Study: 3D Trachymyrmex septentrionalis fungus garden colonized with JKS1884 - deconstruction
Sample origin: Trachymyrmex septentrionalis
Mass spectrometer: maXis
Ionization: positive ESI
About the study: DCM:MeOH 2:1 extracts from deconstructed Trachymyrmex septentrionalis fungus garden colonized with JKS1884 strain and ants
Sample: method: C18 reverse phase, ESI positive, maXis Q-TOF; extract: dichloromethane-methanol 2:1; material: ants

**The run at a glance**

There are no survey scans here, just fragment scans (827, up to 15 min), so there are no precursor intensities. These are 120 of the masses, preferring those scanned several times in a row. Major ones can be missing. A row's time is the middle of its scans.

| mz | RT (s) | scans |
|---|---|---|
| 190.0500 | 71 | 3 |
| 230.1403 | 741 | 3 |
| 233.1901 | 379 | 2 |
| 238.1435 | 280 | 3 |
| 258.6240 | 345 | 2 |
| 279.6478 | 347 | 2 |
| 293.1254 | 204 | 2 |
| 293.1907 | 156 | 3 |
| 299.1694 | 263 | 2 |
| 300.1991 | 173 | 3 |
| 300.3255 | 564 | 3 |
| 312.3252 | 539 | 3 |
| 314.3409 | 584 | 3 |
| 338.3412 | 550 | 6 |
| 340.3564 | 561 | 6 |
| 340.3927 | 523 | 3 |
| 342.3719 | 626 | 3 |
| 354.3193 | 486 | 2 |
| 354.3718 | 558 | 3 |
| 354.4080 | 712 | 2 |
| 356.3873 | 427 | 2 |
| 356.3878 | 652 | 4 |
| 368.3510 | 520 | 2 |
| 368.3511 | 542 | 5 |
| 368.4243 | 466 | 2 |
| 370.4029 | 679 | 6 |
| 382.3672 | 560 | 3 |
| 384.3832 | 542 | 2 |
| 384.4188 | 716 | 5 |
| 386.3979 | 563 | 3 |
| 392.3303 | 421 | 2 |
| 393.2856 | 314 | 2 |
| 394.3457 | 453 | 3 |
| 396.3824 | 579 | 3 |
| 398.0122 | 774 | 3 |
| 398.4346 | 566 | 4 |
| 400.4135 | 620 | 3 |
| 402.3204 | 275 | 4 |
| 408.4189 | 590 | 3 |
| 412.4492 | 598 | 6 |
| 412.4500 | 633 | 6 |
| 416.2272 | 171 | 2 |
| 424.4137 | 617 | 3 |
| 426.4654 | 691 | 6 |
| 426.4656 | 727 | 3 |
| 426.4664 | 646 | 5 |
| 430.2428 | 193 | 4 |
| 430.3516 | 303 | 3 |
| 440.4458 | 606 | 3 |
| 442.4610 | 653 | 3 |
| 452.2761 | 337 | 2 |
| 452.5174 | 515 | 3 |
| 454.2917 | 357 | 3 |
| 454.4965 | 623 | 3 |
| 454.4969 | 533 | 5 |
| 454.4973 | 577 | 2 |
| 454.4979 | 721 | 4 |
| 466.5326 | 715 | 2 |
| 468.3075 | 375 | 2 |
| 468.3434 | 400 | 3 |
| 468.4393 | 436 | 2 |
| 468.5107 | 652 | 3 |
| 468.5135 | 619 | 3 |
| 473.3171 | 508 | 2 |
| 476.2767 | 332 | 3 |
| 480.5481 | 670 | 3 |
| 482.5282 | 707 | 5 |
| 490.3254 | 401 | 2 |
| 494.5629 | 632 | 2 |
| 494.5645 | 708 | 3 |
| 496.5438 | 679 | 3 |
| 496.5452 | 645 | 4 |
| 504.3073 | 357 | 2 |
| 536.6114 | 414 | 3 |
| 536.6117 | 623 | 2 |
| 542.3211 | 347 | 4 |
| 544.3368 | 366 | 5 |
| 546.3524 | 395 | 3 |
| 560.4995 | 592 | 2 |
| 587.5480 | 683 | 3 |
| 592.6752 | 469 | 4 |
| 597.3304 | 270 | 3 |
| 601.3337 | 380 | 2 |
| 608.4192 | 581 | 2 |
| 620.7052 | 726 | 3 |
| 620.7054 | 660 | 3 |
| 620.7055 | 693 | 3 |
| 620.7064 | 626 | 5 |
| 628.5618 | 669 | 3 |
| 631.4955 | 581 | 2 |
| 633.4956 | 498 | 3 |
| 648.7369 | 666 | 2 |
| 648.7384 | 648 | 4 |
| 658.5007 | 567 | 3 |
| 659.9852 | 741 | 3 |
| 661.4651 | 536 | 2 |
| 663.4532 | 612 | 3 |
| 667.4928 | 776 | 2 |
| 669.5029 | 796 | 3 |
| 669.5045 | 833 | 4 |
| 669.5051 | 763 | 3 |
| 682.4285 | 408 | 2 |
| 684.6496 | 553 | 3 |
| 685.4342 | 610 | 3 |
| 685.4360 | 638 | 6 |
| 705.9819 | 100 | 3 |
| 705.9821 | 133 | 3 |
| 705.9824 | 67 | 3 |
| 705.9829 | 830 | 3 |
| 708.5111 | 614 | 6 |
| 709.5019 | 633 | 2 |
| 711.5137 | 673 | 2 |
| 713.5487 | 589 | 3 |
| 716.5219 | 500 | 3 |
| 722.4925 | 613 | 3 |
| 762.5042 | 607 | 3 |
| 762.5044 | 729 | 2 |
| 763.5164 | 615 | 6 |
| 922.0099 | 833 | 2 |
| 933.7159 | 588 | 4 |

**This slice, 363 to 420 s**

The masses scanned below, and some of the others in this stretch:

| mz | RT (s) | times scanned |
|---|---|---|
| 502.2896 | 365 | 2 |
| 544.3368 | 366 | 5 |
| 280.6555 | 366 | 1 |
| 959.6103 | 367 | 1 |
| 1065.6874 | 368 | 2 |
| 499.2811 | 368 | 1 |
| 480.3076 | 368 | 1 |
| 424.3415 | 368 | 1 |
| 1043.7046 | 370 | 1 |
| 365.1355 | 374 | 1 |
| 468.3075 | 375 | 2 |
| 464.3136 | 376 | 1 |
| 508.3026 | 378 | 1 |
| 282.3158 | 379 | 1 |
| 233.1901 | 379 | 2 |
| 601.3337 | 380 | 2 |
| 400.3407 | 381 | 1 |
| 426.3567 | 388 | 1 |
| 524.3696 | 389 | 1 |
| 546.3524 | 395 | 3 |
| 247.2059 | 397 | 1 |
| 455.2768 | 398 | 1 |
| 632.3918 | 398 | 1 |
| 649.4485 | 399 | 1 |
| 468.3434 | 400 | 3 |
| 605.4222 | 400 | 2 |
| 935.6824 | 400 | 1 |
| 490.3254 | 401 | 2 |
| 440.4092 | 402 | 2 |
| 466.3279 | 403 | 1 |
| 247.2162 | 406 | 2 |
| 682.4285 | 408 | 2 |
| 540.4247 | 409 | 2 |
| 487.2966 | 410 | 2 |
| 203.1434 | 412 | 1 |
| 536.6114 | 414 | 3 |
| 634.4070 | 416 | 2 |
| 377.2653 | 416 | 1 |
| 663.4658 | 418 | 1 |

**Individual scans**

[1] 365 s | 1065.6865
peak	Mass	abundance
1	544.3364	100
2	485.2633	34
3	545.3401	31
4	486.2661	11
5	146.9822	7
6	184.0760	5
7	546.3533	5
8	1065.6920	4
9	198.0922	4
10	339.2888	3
Ion formula C52H104N2NaO14P2+; adduct and structure open. Some main peaks are unassigned, so the spectrum may be mixed.

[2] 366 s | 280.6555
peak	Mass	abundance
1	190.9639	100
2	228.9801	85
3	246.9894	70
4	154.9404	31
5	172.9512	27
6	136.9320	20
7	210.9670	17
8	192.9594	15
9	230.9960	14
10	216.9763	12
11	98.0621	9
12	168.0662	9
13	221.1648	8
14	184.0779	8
Likely inorganic or metal-containing ion. (p = 0.80)

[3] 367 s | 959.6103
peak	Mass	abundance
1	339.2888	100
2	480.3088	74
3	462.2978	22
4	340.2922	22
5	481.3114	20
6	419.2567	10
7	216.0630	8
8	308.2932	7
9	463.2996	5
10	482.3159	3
Ion formula C46H93N2O14P2+; adduct and structure open. (p = 0.97).
Peak formulas, by exact mass: m/z 216.0630 C5H15NO6P+ | m/z 339.2888 C21H39O3+ | m/z 462.2978 C23H45NO6P+ | m/z 480.3088 C23H47NO7P+

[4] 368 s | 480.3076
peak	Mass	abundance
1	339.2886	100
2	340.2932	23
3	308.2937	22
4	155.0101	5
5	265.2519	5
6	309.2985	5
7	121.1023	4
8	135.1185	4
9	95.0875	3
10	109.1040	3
Lipid: LPE 18:1 (C23H46NO7P, [M+H]+).
Peak formulas, by exact mass: m/z 121.1023 C9H13+ | m/z 155.0101 C3H8O5P+ | m/z 265.2519 C18H33O+ | m/z 339.2886 C21H39O3+

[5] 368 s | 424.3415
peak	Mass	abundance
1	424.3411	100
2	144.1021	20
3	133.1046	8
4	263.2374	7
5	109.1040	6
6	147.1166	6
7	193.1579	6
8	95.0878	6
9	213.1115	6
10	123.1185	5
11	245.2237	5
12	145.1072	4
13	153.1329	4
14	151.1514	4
Ion formula C25H46NO4+; adduct and structure open.

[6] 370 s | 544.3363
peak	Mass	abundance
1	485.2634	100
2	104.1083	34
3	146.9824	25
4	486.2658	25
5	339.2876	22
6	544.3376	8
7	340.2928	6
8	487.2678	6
Ion C26H52NNaO7P+, likely [M+Na]+ of C26H52NO7P; structure open. (p = 0.99).
Peak formulas, by exact mass: m/z 146.9824 C2H5NaO4P+ | m/z 339.2876 C19H40NaO3+ | m/z 485.2634 C23H43NaO7P+ | m/z 544.3376 C26H52NNaO7P+ precursor

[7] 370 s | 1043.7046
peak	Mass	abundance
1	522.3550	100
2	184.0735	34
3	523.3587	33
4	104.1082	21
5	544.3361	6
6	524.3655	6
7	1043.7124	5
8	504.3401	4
Comes out with scan 6, and the two masses fit one molecule, C26H52NO7P, as [M+Na]+ there and [2M+H]+ here. The ion is then C52H105N2O14P2+.

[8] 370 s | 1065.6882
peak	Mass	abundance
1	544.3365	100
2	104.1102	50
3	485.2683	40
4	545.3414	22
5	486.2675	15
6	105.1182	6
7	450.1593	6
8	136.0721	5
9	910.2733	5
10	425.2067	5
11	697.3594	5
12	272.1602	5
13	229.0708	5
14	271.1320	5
Elutes with scan 6, and the two masses fit one molecule, C26H52NO7P, as [M+Na]+ there and [2M+Na]+ here. The ion is then C52H104N2NaO14P2+.

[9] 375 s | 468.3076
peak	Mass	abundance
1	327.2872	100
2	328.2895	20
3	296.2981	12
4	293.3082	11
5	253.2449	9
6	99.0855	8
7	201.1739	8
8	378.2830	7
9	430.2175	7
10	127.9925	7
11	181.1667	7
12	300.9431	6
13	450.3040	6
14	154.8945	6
Ion formula C22H47NO7P+; adduct and structure open.

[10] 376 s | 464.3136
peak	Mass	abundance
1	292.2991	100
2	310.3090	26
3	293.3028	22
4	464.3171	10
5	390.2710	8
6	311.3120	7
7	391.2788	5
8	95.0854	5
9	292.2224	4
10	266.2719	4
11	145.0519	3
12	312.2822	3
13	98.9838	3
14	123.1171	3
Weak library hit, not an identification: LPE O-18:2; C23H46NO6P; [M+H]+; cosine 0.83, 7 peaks. No formula scored well.

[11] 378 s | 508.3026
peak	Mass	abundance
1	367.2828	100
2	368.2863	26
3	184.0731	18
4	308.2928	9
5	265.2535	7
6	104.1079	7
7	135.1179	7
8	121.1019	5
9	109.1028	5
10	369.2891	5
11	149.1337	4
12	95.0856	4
Ion formula C24H47NO8P+; adduct and structure open.

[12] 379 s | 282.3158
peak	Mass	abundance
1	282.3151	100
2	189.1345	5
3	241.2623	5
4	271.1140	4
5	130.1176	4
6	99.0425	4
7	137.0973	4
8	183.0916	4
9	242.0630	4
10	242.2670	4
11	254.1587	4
Best ion formula, uncertain: C19H40N+. May be an in-source fragment.

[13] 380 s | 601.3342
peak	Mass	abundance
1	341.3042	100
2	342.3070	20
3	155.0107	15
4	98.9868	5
Best ion formula, uncertain: C27H54O12P+. Another ion of the same compound would help confirm this. (p = 0.57).
Peak formulas, by exact mass: m/z 155.0107 C3H8O5P+ | m/z 341.3042 C21H41O3+

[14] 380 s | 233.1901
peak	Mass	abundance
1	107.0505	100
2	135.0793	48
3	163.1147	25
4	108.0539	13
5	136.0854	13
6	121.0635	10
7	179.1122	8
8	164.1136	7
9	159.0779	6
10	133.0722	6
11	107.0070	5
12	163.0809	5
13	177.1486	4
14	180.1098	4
Best ion formula, uncertain: C16H25O+. A better scan would help confirm this.

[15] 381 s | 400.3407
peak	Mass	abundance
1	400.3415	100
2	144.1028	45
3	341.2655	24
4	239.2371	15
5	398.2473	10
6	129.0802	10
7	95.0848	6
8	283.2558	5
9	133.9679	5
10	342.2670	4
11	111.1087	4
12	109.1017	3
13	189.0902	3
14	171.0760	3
Ion formula C23H46NO4+; adduct and structure open. (p = 1.00).
Peak formulas, by exact mass: m/z 95.0848 C7H11+ | m/z 109.1017 C8H13+ | m/z 144.1028 C7H14NO2+ | m/z 239.2371 C16H31O+ | m/z 400.3415 C23H46NO4+ precursor

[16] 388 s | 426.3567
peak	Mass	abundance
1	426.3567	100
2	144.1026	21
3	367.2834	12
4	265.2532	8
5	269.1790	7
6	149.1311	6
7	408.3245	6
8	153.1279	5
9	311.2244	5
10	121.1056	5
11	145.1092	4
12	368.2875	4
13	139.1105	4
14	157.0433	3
Ion formula C25H48NO4+; adduct and structure open. (p = 0.97).
Peak formulas, by exact mass: m/z 144.1026 C7H14NO2+ | m/z 153.1279 C10H17O+ | m/z 265.2532 C18H33O+ | m/z 367.2834 C22H39O4+ | m/z 408.3245 C25H44O4+• | m/z 426.3567 C25H48NO4+ precursor

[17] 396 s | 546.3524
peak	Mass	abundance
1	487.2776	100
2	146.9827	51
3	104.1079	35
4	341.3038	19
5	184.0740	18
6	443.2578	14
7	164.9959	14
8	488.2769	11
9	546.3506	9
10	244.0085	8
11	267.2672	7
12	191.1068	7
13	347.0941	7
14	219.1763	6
Tentatively the lipid LPC 18:0 (C26H54NO7P, [M+Na]+).

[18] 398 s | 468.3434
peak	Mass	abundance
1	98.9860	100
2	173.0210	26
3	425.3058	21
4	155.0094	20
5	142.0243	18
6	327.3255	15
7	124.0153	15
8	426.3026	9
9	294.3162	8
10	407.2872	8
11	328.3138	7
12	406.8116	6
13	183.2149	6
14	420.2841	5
Ion formula C23H51NO6P+; adduct and structure open. A better scan would help confirm this.

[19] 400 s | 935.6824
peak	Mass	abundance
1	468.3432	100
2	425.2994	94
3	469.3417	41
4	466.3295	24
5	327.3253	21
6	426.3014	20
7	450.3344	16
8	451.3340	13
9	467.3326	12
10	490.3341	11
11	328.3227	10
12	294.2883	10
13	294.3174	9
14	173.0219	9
Ion formula C46H101N2O12P2+; adduct and structure open. (p = 0.98). Class: Glycerophospholipids.
Peak formulas, by exact mass: m/z 173.0219 C3H10O6P+ | m/z 294.3174 C20H40N+ | m/z 327.3253 C21H43O2+ | m/z 328.3227 C20H42NO2+ | m/z 450.3344 C23H49NO5P+ | m/z 466.3295 C23H49NO6P+

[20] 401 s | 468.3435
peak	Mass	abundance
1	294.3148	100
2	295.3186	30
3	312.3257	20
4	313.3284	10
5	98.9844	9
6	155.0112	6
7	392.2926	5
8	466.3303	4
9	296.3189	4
Likely the lipid LPE O-18:0 (C23H50NO6P, [M+H]+). (p = 0.89).
Peak formulas, by exact mass: m/z 98.9844 H4O4P+ | m/z 155.0112 C3H8O5P+ | m/z 294.3148 C20H40N+ | m/z 312.3257 C20H42NO+ | m/z 392.2926 C20H43NO4P+

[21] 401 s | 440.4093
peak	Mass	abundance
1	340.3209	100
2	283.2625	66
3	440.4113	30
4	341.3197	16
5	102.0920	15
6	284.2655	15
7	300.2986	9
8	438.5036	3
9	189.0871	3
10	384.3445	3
Ion C27H54NO3+, likely [M+H]+ of C27H53NO3; structure open. (p = 0.94).
Structure candidates for C27H53NO3 [M+H]+, most likely first: 0.21 CCCCCCCCCCCCCCCC(=O)OCCN1C(C)(C)CC(O)CC1(C)C (in silico) | 0.79 something else
Peak formulas, by exact mass: m/z 102.0920 C5H12NO+ | m/z 283.2625 C18H35O2+ | m/z 340.3209 C21H42NO2+ | m/z 341.3197 C25H41+ | m/z 440.4113 C27H54NO3+ precursor

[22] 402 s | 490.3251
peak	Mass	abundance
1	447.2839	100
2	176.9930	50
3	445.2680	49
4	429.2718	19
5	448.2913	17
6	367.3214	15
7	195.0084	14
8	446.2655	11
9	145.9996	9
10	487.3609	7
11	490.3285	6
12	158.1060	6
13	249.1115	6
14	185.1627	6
Elutes with scan 20, and together they fit one molecule, C23H50NO6P, as [M+H]+ there and [M+Na]+ here. Tentatively the lipid LPE O-18:0 (C23H50NO6P, [M+Na]+). (p = 0.58).
Peak formulas, by exact mass: m/z 145.9996 C4H5NO3P+ | m/z 176.9930 C3H7NaO5P+ | m/z 445.2680 C21H43NaO6P+ | m/z 446.2655 C20H42NNaO6P+ | m/z 447.2839 C21H45NaO6P+ | m/z 490.3285 C23H50NNaO6P+ precursor

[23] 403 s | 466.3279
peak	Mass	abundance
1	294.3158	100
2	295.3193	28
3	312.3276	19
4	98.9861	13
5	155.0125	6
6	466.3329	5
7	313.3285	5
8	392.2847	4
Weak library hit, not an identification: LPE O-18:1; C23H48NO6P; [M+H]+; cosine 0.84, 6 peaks. Candidate ion formulas, none certain: C25H44N3O5+, score 0.17.

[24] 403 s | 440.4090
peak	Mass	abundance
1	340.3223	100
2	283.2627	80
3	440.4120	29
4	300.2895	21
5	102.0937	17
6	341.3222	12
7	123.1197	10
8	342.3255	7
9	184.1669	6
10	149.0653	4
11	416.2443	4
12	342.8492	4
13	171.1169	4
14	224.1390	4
Ion C27H54NO3+, likely [M+H]+ of C27H53NO3; structure open. (p = 0.90). Class: Fatty Acyls. A better scan would help confirm this.
Structure candidates for C27H53NO3 [M+H]+, most likely first: 0.19 CCCCCCCCCCCCCCCC(=O)OCCN1C(C)(C)CC(O)CC1(C)C (in silico) | 0.81 something else
Peak formulas, by exact mass: m/z 283.2627 C18H35O2+ | m/z 300.2895 C18H38NO2+ | m/z 340.3223 C21H42NO2+ | m/z 341.3222 C25H41+ | m/z 440.4120 C27H54NO3+ precursor

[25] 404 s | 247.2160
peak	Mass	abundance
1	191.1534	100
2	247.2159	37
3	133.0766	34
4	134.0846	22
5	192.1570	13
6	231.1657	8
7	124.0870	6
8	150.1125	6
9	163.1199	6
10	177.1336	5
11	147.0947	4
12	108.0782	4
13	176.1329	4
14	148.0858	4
Ion C16H27N2+, likely [M+H]+ of C16H26N2; structure open.

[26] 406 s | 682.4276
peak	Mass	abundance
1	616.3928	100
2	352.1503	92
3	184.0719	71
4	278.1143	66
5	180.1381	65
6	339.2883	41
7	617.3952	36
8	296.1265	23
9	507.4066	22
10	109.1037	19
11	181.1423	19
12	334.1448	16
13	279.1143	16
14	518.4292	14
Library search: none. Candidate ion formulas, none certain: C38H61NNaO8+, score 0.09.

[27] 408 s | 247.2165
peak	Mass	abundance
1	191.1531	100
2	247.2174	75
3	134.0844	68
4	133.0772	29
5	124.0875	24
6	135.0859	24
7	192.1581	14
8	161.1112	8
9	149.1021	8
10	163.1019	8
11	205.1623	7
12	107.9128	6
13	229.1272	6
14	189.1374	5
Ion C16H27N2+, likely [M+H]+ of C16H26N2; structure open.

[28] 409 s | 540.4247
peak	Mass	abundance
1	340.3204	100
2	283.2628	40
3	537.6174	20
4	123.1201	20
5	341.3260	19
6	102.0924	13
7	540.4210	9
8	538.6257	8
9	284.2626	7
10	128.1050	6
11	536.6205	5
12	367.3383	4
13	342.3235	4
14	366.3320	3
Best ion formula, uncertain: C31H58NO6+. A better scan would help confirm this. (p = 0.82).
Peak formulas, by exact mass: m/z 102.0924 C5H12NO+ | m/z 283.2628 C18H35O2+ | m/z 340.3204 C21H42NO2+ | m/z 540.4210 C31H58NO6+ precursor

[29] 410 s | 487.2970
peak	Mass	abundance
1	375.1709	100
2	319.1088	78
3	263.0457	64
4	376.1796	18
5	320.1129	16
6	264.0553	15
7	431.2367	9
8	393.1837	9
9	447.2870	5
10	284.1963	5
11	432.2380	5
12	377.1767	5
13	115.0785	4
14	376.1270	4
Tentatively CC(C)(C)c1cc2c(c(C(C)(C)C)c1)OP(=O)(O)Oc1c(cc(C(C)(C)C)cc1C(C)(C)C)C2 (C29H43O4P, [M+H]+). (p = 0.57).
Structure candidates for C29H43O4P [M+H]+, most likely first: 0.57 CC(C)(C)c1cc2c(c(C(C)(C)C)c1)OP(=O)(O)Oc1c(cc(C(C)(C)C)cc1C(C)(C)C)C2 | 0.43 something else
Peak formulas, by exact mass: m/z 264.0553 C13H13O4P+• | m/z 319.1088 C17H20O4P+ | m/z 375.1709 C21H28O4P+ | m/z 376.1796 C21H29O4P+• | m/z 431.2367 C25H36O4P+

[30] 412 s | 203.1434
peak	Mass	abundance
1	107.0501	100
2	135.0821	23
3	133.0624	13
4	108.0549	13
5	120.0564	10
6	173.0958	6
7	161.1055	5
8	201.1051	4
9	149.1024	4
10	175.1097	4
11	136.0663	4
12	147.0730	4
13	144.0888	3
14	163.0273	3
Ion C14H19O+, likely [M+H]+ of C14H18O; structure open. (p = 0.76).
Peak formulas, by exact mass: m/z 107.0501 C7H7O+ | m/z 120.0564 C8H8O+• | m/z 173.0958 C12H13O+

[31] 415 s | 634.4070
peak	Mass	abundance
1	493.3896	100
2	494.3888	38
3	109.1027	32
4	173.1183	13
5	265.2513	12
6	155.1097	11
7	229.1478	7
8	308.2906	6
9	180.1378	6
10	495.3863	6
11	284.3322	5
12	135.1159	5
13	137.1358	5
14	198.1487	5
Ion formula C32H61NO9P+; adduct and structure open. A better scan would help confirm this. (p = 0.96).
Peak formulas, by exact mass: m/z 173.1183 C9H17O3+ | m/z 180.1378 C11H18NO+ | m/z 198.1487 C11H20NO2+ | m/z 284.3322 C19H42N+ | m/z 493.3896 C30H53O5+ | m/z 494.3888 C30H55O3P+•

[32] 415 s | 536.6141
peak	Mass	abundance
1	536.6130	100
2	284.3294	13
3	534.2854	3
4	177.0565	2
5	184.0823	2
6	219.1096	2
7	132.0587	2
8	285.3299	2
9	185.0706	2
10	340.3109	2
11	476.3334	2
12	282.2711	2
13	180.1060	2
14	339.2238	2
Best ion formula, uncertain: C37H78N+. A better scan would help confirm this.

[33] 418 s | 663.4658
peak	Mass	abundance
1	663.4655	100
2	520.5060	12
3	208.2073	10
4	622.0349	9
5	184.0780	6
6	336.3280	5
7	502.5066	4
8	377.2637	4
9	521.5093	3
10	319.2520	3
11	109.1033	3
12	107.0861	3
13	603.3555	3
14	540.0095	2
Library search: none. No formula scored well. Fragments with one fitting formula: 107.0861 C8H11+.

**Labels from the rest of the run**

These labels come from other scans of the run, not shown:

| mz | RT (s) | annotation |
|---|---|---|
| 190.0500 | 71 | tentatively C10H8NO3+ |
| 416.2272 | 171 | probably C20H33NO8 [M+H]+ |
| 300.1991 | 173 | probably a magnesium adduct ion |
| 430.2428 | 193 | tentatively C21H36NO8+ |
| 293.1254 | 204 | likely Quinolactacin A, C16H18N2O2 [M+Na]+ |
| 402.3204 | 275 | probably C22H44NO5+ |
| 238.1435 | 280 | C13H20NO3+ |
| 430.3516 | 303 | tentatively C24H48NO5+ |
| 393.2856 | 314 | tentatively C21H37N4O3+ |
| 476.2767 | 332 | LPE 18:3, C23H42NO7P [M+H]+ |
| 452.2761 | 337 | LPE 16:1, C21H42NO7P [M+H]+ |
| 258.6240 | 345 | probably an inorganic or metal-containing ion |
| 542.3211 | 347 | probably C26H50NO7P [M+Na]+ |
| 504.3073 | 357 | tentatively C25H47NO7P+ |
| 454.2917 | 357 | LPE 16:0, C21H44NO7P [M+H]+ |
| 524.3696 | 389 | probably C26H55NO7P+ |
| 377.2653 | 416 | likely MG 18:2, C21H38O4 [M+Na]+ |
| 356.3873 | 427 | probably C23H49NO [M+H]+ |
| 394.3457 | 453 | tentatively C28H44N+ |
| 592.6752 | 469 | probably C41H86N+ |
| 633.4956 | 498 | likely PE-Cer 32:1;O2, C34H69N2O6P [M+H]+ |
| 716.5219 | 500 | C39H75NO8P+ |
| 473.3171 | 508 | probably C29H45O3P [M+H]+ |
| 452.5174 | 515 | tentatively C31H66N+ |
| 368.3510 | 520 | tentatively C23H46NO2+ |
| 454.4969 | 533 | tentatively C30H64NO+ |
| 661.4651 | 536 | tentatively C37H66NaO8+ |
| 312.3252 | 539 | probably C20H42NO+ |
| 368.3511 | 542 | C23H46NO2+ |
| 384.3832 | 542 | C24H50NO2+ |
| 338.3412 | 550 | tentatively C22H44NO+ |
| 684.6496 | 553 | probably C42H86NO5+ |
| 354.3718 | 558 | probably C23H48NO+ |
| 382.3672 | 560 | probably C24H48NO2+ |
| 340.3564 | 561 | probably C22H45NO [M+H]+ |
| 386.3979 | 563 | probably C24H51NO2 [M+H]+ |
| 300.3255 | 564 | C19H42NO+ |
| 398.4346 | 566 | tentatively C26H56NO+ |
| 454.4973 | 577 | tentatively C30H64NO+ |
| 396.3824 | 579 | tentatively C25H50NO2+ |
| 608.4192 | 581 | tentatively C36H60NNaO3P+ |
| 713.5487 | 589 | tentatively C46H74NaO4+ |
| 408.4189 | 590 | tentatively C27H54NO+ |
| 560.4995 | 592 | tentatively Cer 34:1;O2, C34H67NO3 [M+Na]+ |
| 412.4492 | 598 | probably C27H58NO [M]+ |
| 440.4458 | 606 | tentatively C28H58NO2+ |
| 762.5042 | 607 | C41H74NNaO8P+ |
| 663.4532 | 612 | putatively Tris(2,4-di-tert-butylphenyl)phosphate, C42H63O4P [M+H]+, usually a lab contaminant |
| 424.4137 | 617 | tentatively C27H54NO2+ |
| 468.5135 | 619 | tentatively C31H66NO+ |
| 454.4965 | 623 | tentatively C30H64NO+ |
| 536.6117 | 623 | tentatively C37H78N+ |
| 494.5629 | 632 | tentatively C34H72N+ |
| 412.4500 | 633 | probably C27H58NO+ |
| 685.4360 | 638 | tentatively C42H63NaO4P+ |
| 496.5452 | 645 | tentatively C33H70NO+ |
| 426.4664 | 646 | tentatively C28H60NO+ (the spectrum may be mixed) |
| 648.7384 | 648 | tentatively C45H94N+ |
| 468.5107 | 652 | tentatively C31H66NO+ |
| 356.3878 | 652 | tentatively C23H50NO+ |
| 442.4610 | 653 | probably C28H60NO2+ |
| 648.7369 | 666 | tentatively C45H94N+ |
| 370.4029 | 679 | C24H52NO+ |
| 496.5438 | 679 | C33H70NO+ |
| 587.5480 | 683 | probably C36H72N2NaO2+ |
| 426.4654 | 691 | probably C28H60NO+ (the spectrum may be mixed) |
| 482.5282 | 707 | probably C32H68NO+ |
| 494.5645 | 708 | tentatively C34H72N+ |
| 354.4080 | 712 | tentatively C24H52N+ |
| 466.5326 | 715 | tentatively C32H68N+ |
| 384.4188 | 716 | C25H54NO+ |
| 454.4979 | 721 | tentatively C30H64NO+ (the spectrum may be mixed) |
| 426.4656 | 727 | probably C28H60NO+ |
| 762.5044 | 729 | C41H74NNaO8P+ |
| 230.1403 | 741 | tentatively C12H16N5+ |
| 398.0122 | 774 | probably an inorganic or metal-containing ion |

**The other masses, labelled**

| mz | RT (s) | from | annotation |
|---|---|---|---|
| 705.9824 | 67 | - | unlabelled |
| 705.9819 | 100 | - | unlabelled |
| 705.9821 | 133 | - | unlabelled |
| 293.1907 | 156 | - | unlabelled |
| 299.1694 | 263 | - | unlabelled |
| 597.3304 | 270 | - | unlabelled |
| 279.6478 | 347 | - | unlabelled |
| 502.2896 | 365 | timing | probably [M+Na]+ of the molecule that gives 480.3076 (LPE 18:1) |
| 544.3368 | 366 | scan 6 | probably C26H52NO7P [M+Na]+ |
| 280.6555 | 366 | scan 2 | probably an inorganic or metal-containing ion |
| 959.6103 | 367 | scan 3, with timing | probably [2M+H]+ of the molecule that gives 480.3076 (LPE 18:1) |
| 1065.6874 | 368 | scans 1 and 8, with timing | probably [2M+Na]+ of the molecule that gives 544.3368 (C26H52NO7P) |
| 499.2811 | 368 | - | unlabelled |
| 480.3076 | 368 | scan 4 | LPE 18:1, C23H46NO7P [M+H]+ |
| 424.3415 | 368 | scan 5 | probably C25H46NO4+ |
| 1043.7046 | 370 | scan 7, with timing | probably [2M+H]+ of the molecule that gives 544.3368 (C26H52NO7P) |
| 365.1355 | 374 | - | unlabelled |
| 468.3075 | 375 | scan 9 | probably C22H47NO7P+ |
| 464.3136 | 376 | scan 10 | unlabelled |
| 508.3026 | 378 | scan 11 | probably C24H47NO8P+ |
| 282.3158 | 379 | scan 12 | tentatively C19H40N+ |
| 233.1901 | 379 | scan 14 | tentatively C16H25O+ |
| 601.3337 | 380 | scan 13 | tentatively C27H54O12P+ |
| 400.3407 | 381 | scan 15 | C23H46NO4+ |
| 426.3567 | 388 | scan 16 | C25H48NO4+ |
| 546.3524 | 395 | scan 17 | tentatively LPC 18:0, C26H54NO7P [M+Na]+ |
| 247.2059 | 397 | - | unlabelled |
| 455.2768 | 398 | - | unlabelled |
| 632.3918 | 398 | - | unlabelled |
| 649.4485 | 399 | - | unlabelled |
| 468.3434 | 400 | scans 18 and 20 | likely LPE O-18:0, C23H50NO6P [M+H]+ |
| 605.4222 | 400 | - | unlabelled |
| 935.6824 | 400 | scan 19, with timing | probably [2M+H]+ of the molecule that gives 468.3434 (likely LPE O-18:0) |
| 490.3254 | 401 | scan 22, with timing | probably [M+Na]+ of the molecule that gives 468.3434 (likely LPE O-18:0) |
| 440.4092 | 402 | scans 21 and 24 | probably C27H53NO3 [M+H]+ |
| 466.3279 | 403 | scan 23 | unlabelled |
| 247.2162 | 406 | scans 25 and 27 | probably C16H26N2 [M+H]+ |
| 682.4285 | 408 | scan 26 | unlabelled |
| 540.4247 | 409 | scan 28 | tentatively C31H58NO6+ |
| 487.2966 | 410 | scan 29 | tentatively CC(C)(C)c1cc2c(c(C(C)(C)C)c1)OP(=O)(O)Oc1c(cc(C(C)(C)C)cc1C(C)(C)C)C2, C29H43O4P [M+H]+, usually a lab contaminant |
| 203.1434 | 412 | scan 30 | probably C14H18O [M+H]+ |
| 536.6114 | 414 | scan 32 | tentatively C37H78N+ |
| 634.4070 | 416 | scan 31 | probably C32H61NO9P+ |
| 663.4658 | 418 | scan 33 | unlabelled |
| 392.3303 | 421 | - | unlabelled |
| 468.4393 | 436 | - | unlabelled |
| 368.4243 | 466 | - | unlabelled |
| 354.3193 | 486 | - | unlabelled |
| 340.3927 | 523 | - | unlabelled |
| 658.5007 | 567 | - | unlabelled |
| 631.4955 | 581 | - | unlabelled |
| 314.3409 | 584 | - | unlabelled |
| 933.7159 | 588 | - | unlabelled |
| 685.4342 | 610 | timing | probably [M+Na]+ of the molecule that gives 663.4532 (putatively Tris(2,4-di-tert-butylphenyl)phosphate), usually a lab contaminant |
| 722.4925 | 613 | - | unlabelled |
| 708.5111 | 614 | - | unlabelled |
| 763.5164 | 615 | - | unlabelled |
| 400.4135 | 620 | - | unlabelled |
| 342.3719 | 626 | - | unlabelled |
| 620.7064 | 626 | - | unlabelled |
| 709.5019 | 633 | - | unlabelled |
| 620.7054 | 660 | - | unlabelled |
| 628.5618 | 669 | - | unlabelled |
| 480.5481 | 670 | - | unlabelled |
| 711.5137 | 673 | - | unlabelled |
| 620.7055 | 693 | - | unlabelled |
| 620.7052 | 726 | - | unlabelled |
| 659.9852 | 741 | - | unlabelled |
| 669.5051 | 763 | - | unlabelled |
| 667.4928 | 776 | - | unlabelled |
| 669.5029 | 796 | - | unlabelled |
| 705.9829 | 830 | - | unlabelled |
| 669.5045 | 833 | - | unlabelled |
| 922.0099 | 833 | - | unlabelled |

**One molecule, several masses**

- At 366 s, 3 masses probably come from one molecule, C26H52NO7P: 544.3368 [M+Na]+, 1043.7046 [2M+H]+ and 1065.6874 [2M+Na]+.
- At 368 s, 3 masses probably come from one molecule, LPE 18:1 (C23H46NO7P): 480.3076 [M+H]+, 502.2896 [M+Na]+ and 959.6103 [2M+H]+.
- At 400 s, 3 masses probably come from one molecule, likely LPE O-18:0 (C23H50NO6P): 468.3434 [M+H]+, 490.3254 [M+Na]+ and 935.6824 [2M+H]+.
- At 612 s, 2 masses probably come from one molecule, putatively Tris(2,4-di-tert-butylphenyl)phosphate (C42H63O4P), usually a lab contaminant: 663.4532 [M+H]+ and 685.4342 [M+Na]+.